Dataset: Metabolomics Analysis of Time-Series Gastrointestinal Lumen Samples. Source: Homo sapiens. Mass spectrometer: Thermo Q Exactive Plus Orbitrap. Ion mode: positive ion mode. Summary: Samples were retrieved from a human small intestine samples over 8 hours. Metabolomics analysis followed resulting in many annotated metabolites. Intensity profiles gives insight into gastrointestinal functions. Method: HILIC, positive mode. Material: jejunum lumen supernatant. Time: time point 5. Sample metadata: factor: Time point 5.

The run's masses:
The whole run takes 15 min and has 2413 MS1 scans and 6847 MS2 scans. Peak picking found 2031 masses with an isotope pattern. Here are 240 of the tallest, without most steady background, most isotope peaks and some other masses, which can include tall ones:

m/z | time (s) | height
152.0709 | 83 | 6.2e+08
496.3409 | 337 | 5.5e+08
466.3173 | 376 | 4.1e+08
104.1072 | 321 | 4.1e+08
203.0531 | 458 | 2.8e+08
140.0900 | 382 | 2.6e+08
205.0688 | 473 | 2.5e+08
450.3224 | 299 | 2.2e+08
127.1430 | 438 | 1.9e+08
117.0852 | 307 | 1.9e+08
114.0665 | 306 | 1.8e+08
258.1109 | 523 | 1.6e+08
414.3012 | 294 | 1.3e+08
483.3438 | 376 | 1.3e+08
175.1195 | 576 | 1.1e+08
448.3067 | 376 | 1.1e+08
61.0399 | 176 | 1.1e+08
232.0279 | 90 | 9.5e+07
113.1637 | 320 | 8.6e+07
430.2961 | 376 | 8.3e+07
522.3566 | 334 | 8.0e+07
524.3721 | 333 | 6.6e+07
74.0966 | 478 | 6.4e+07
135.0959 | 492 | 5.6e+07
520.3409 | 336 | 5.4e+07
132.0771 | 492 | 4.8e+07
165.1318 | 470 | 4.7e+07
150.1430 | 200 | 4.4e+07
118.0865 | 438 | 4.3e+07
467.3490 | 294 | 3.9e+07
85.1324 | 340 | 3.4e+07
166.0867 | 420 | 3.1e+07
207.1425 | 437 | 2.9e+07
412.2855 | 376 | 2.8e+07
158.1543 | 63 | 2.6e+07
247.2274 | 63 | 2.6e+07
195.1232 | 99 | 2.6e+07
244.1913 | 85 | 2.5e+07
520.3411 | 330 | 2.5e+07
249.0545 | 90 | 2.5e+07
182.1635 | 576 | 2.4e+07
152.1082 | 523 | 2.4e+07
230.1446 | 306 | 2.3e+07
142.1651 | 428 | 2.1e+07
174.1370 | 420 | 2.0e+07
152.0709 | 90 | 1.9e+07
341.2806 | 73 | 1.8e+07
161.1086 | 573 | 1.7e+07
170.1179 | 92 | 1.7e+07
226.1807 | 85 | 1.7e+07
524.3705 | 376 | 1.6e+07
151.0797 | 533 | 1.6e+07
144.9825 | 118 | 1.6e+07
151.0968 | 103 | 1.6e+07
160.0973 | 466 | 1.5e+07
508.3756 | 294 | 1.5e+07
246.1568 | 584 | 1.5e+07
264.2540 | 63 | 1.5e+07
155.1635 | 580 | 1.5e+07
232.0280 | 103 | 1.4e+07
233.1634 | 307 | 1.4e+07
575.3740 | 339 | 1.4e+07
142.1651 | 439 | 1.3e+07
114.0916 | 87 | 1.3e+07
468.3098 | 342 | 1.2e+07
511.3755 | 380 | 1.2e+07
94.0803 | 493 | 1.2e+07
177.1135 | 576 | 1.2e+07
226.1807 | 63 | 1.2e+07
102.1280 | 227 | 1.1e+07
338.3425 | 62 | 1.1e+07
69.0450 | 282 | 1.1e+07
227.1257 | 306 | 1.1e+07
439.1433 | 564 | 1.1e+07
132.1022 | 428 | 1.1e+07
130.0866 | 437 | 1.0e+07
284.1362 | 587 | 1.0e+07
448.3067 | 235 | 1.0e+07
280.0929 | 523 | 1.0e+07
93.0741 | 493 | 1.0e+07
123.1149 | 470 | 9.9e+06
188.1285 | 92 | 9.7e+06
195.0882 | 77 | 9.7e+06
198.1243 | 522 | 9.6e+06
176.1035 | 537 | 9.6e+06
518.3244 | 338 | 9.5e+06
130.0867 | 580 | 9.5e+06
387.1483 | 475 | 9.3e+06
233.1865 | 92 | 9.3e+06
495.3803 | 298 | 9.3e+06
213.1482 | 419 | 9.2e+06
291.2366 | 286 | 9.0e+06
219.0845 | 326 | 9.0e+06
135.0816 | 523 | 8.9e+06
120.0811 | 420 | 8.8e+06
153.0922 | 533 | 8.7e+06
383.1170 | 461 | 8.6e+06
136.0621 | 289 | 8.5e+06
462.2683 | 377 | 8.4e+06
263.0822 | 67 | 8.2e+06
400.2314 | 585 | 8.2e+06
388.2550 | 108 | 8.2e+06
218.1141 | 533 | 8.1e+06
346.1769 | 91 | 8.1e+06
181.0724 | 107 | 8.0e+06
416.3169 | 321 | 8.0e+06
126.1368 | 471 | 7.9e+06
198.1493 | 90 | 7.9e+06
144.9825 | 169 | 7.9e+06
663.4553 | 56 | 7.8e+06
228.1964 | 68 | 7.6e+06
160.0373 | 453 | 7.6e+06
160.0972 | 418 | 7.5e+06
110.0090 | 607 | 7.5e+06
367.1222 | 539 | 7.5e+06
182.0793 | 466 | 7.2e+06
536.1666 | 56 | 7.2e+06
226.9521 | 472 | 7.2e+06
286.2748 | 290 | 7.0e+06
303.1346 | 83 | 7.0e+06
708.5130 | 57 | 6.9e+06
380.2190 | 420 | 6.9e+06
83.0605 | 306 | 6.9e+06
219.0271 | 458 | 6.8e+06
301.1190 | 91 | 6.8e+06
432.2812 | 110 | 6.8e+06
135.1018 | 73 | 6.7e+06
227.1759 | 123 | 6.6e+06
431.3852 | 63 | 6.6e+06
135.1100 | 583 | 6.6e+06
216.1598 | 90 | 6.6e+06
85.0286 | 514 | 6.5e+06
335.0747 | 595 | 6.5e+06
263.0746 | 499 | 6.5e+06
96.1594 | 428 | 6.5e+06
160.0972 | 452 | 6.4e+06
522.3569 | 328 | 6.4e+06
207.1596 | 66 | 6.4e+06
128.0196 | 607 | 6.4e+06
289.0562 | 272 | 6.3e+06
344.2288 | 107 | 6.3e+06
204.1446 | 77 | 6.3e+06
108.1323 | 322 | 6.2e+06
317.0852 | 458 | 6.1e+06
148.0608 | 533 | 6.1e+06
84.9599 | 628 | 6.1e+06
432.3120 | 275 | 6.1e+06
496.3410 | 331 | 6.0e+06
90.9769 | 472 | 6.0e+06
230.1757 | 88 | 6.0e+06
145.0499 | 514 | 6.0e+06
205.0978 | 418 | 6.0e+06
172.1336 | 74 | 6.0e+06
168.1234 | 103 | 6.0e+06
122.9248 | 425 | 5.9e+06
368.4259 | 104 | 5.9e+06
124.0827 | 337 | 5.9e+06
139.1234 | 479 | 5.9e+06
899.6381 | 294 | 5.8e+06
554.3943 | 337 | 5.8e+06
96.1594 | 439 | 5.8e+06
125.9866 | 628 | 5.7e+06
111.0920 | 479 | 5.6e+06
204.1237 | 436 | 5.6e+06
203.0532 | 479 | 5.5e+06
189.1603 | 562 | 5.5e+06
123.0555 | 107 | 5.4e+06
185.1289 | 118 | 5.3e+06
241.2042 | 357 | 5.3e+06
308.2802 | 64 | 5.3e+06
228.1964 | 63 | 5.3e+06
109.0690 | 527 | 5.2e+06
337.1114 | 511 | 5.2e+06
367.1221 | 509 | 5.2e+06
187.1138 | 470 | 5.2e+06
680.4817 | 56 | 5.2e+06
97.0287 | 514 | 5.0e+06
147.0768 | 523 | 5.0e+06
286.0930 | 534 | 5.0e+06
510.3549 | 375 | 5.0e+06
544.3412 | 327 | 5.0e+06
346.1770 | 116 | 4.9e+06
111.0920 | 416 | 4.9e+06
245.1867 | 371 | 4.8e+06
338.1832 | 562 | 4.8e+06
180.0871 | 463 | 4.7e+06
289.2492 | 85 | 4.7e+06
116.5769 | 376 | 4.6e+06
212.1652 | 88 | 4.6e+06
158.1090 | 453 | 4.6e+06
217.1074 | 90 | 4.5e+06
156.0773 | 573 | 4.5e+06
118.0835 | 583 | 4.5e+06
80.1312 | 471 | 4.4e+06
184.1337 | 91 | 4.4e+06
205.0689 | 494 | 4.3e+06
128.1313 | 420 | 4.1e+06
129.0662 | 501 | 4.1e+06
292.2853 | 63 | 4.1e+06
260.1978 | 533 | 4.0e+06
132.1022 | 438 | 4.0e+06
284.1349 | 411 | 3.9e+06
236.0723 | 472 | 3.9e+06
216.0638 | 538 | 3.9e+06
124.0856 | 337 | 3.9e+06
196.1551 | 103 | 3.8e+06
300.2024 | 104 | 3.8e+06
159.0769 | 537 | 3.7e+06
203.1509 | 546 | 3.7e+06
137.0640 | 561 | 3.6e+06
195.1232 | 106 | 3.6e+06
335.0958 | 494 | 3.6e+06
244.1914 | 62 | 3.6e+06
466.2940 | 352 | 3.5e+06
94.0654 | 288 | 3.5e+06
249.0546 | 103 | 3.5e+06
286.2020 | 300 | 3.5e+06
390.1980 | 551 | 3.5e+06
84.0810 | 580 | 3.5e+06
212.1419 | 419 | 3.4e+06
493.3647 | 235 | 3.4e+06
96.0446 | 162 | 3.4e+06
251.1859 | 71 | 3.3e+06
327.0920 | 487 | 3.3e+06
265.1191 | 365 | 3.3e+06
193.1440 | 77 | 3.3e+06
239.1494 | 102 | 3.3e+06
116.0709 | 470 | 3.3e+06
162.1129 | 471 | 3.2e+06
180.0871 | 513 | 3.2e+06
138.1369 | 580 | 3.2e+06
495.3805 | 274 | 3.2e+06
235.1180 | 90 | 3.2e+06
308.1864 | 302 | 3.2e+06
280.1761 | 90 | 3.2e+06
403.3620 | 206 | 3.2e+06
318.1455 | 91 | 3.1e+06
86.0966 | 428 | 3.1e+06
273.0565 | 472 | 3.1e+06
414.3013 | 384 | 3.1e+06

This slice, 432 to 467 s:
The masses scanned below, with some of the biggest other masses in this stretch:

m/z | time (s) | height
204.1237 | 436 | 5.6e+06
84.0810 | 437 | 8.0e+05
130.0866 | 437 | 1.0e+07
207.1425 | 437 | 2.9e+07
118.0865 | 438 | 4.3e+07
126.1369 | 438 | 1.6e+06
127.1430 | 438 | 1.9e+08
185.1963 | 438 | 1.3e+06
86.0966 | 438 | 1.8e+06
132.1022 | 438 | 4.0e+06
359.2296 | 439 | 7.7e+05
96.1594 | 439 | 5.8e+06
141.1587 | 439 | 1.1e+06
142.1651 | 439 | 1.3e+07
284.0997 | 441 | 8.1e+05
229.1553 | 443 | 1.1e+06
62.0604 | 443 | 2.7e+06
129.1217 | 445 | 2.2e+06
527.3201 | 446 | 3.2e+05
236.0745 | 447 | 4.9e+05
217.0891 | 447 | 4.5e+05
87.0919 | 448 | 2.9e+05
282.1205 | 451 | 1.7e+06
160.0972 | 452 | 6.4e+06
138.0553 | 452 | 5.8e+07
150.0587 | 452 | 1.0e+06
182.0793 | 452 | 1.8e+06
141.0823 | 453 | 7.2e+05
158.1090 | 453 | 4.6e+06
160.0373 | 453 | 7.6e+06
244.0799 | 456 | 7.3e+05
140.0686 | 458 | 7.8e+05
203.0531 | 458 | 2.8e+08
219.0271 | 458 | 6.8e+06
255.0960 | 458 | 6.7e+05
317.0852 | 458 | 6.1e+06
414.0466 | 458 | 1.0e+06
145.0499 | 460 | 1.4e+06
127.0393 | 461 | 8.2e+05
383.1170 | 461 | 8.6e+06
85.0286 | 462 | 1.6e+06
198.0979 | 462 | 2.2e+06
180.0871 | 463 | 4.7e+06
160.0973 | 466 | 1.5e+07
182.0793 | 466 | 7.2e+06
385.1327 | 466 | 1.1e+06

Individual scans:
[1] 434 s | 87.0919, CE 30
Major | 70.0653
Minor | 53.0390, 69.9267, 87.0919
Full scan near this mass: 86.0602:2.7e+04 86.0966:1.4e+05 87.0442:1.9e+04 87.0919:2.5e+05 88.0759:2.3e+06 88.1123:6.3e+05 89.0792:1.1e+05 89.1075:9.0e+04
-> Losses from the precursor: NH3 to 70.0653. Ion C4H11N2+, likely [M+H]+ of C4H10N2; structure open. Estimated probability 0.80.
Candidates for C4H10N2 [M+H]+, with the chance of each: 2-methylcyclopropane-1,1-diamine, CC1CC1(N)N, p=0.12; other, p=0.88

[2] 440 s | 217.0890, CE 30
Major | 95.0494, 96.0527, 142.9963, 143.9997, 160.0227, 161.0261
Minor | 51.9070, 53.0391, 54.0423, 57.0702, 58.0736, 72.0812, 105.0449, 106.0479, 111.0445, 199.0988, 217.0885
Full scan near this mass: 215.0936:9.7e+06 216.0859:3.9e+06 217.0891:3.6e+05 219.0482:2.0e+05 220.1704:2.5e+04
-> Probably not a sample metabolite as such: magnesium adduct ion, MgC4H16N3O4Na+. Estimated probability 0.55.

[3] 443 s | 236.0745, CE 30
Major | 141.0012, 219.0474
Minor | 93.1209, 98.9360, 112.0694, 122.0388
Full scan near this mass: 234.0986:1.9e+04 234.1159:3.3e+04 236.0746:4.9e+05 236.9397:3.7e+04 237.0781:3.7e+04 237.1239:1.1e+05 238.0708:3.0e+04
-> Losses from the precursor: NH3 to 219.0474. Tentative composition C12H14NO2S+. Estimated probability 0.86.

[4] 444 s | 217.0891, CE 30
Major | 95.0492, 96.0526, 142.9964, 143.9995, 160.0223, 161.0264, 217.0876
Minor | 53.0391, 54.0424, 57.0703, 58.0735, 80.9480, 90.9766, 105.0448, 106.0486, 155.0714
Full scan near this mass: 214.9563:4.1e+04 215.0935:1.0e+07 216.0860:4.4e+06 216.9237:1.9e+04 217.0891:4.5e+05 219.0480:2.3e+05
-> Losses from the precursor: C4H8 to 161.0264. Fragments with one fitting formula: 95.0492 C6H7O+, 57.0703 C4H9+, 53.0391 C4H5+. No formula scored well. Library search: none.

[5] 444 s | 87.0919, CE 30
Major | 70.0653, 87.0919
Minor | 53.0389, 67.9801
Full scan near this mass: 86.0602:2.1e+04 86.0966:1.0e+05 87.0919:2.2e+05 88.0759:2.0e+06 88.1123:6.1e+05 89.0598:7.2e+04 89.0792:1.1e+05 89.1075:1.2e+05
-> Losses from the precursor: NH3 to 70.0653. Ion C4H11N2+, likely [M+H]+ of C4H10N2; structure open. Estimated probability 0.88.
Candidates for C4H10N2 [M+H]+, with the chance of each: 2-methylcyclopropane-1,1-diamine, CC1CC1(N)N, p=0.12; 1-imino-2-methylpropan-2-amine, CC(C)(N)C=N, p=0.05; but-3-ene-1,1-diamine, C=CCC(N)N, p=0.04; 2-methylpropanimidamide, CC(C)C(=N)N, p=0.03; other, p=0.76

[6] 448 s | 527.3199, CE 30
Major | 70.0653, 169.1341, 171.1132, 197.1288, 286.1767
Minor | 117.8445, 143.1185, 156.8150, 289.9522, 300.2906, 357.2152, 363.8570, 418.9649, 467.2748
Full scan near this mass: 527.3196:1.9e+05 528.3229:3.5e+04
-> Ion C24H43N6O7+, likely [M+H]+ of C24H42N6O7; structure open. Estimated probability 0.91. Likely class: Polypeptides.

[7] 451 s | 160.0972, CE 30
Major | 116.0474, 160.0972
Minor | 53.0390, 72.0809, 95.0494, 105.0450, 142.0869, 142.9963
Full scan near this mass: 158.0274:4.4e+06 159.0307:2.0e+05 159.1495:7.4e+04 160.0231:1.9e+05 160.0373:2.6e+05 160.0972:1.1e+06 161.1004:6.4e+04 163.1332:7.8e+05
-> Tentative composition C7H14NO3+. Estimated probability 0.80.

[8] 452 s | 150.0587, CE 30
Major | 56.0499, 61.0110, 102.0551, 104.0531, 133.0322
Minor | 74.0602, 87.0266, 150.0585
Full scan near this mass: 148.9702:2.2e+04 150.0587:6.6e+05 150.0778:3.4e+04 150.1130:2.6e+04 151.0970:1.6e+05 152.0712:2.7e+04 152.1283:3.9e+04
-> C5H11NO2S, seen as [M+H]+. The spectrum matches Methionine, S(C)CCC(N)C(=O)O (MSI level 2).

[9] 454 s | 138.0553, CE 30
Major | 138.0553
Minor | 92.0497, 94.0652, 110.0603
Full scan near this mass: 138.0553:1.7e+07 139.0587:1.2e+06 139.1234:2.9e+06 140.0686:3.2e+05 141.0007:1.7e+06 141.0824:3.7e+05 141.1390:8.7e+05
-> Fragment formulas: 110.0603 C6H8NO+, 94.0652 C6H8N+. Ion formula C7H8NO2+; adduct and structure open. Estimated probability 1.00.

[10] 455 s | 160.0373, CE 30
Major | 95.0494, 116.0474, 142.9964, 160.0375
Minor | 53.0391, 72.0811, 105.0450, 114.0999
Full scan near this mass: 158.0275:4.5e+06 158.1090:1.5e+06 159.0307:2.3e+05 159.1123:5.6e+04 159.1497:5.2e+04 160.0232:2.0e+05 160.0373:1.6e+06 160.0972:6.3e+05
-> Losses from the precursor: CO2 to 116.0474. Likely phenylcarbamic acid, O=C(O)Nc1ccccc1 (C7H7NO2, [M+Na]+). Estimated probability 0.72.
Candidates for C7H7NO2 [M+Na]+, with the chance of each: phenylcarbamic acid, O=C(O)Nc1ccccc1, p=0.72; other, p=0.28

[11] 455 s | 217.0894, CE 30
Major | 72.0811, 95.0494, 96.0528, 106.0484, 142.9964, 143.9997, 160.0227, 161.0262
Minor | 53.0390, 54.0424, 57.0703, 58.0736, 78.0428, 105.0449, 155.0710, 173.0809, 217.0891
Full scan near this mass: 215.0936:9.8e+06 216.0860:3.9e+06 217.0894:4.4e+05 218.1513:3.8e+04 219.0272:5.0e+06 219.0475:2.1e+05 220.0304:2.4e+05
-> Probably not a sample metabolite as such: magnesium adduct ion, MgC4H16N3O4Na+. Estimated probability 0.55.

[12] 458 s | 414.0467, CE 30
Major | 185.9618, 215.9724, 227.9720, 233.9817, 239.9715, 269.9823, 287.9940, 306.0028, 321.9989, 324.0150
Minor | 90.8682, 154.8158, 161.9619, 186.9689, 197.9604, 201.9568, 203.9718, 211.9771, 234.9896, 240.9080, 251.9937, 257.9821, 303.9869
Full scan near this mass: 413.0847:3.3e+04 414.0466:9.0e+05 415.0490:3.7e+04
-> Likely inorganic or metal-containing ion. Estimated probability 0.80.

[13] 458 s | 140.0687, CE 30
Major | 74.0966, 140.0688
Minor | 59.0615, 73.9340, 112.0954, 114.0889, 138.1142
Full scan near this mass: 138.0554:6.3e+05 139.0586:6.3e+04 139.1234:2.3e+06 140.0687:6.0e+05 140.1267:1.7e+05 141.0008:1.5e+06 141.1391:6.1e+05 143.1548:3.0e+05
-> Tentative composition C5H11NNaO2+. Another ion of the same compound would help confirm this.

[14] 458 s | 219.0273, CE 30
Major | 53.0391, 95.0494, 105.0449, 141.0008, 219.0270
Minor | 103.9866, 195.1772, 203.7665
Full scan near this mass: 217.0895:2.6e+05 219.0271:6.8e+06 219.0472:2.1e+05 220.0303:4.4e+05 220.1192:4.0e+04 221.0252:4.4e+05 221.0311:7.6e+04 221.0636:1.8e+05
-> Fragments with one fitting formula: 95.0494 C6H7O+, 53.0391 C4H5+. No formula scored well. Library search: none.

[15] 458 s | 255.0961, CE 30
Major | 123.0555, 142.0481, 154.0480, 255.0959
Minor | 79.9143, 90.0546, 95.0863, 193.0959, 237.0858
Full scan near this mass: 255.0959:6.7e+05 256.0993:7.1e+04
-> Ion C9H16N2NaO5+, likely [M+Na]+ of C9H16N2O5; structure open. Estimated probability 0.96.
Candidates for C9H16N2O5 [M+Na]+, with the chance of each: Hydroxyprolyl-Threonine, CC(O)C(NC(=O)C1CC(O)CN1)C(=O)O, p=0.24; 2-[[(2S)-2-acetamidopropanoyl]amino]-3-hydroxybutanoic acid, CC(=O)NC(C)C(=O)NC(C(=O)O)C(C)O (in silico), p=0.05; other, p=0.71

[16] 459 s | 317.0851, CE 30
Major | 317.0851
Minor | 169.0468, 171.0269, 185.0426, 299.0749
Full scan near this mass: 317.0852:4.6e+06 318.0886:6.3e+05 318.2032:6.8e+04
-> Ion C11H18NaO9+, likely [M+Na]+ of C11H18O9; structure open. Estimated probability 0.96.

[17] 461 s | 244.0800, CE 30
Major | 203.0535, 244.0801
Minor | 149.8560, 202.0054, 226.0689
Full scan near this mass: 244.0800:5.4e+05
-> Losses from the precursor: H2O to 226.0689. [M+Na]+ of C8H15NO6; best candidate, uncertain: N-Acetyl-D-Mannosamine, CC(=O)NC(C=O)C(O)C(O)C(O)CO. Estimated probability 0.64. Likely class: Organooxygen compounds. A better scan would help confirm this.
Candidates for C8H15NO6 [M+Na]+, with the chance of each: N-Acetyl-D-Mannosamine, CC(=O)NC(C=O)C(O)C(O)C(O)CO, p=0.64; N-acetylglucosamine, CC(=O)NC1C(O)OC(CO)C(O)C1O, p=0.07; other, p=0.29

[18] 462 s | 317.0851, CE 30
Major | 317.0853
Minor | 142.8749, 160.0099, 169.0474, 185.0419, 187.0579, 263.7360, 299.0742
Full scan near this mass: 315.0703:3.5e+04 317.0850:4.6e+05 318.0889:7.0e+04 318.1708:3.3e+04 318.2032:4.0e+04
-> Losses from the precursor: H2O to 299.0742, C5H8O4 to 185.0419. Tentative composition C11H18NaO9+. Estimated probability 0.65.
Candidates for C11H18O9 [M+Na]+, with the chance of each: Tuliposide B, C=C(C(=O)OC1OC(CO)C(O)C(O)C1O)C(O)CO, p=0.11; other, p=0.89

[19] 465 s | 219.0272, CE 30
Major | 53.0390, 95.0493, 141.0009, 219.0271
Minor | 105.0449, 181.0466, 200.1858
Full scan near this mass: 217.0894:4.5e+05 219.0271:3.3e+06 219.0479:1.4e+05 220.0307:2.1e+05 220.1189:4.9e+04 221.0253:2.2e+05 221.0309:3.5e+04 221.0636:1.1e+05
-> Fragments with one fitting formula: 95.0493 C6H7O+, 53.0390 C4H5+. No formula scored well. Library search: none.

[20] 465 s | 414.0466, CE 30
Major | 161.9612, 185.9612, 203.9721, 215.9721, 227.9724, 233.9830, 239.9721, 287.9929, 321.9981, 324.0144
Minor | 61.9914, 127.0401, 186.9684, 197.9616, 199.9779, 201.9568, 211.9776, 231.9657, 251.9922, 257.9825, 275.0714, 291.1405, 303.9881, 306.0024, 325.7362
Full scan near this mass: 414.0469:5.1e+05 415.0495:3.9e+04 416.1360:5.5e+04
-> Likely inorganic or metal-containing ion. Estimated probability 0.80.

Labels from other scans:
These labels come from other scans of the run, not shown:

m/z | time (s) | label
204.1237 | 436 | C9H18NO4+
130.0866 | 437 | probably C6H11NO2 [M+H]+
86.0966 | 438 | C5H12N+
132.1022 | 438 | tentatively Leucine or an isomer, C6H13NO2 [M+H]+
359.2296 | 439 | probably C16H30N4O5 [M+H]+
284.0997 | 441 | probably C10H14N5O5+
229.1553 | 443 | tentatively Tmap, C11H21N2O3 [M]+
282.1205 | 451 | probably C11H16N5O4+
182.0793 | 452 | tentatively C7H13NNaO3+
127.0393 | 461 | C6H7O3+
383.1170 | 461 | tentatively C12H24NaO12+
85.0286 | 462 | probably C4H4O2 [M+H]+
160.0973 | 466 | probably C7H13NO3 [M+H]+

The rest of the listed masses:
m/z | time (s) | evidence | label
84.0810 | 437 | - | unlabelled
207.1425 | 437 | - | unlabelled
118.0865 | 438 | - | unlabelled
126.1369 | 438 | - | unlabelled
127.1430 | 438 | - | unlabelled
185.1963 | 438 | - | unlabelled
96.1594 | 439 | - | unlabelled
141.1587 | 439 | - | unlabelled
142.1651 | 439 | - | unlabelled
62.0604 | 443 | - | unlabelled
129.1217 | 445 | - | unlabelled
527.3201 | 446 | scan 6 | probably C24H42N6O7 [M+H]+
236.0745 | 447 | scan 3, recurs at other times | tentatively C12H14NO2S+ (perhaps background, or a peak's tail)
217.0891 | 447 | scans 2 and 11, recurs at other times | probably a magnesium adduct ion (perhaps background, or a peak's tail)
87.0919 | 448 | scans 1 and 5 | probably C4H10N2 [M+H]+
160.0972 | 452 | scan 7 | tentatively C7H14NO3+
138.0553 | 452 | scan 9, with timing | probably [M+H]+ of the molecule that gives 160.0373 (likely phenylcarbamic acid)
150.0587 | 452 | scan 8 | putatively Methionine, C5H11NO2S [M+H]+
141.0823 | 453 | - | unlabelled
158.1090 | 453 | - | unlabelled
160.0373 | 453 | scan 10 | likely phenylcarbamic acid, C7H7NO2 [M+Na]+
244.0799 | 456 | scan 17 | tentatively N-Acetyl-D-Mannosamine, C8H15NO6 [M+Na]+
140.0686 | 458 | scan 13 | tentatively C5H11NNaO2+
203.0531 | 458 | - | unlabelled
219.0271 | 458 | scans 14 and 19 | unlabelled
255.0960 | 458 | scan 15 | probably C9H16N2O5 [M+Na]+
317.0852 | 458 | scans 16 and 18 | probably C11H18O9 [M+Na]+
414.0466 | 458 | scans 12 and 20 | probably an inorganic or metal-containing ion
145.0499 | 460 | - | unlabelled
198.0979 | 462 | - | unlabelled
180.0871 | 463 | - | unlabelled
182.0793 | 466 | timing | probably [M+Na]+ of the molecule that gives 160.0973 (C7H13NO3)
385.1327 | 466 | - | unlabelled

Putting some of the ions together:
- At 453 s, 2 masses probably come from one molecule, likely phenylcarbamic acid (C7H7NO2): 160.0373 [M+Na]+ and 138.0553 [M+H]+.
- At 466 s, 2 masses probably come from one molecule, C7H13NO3: 160.0973 [M+H]+ and 182.0793 [M+Na]+.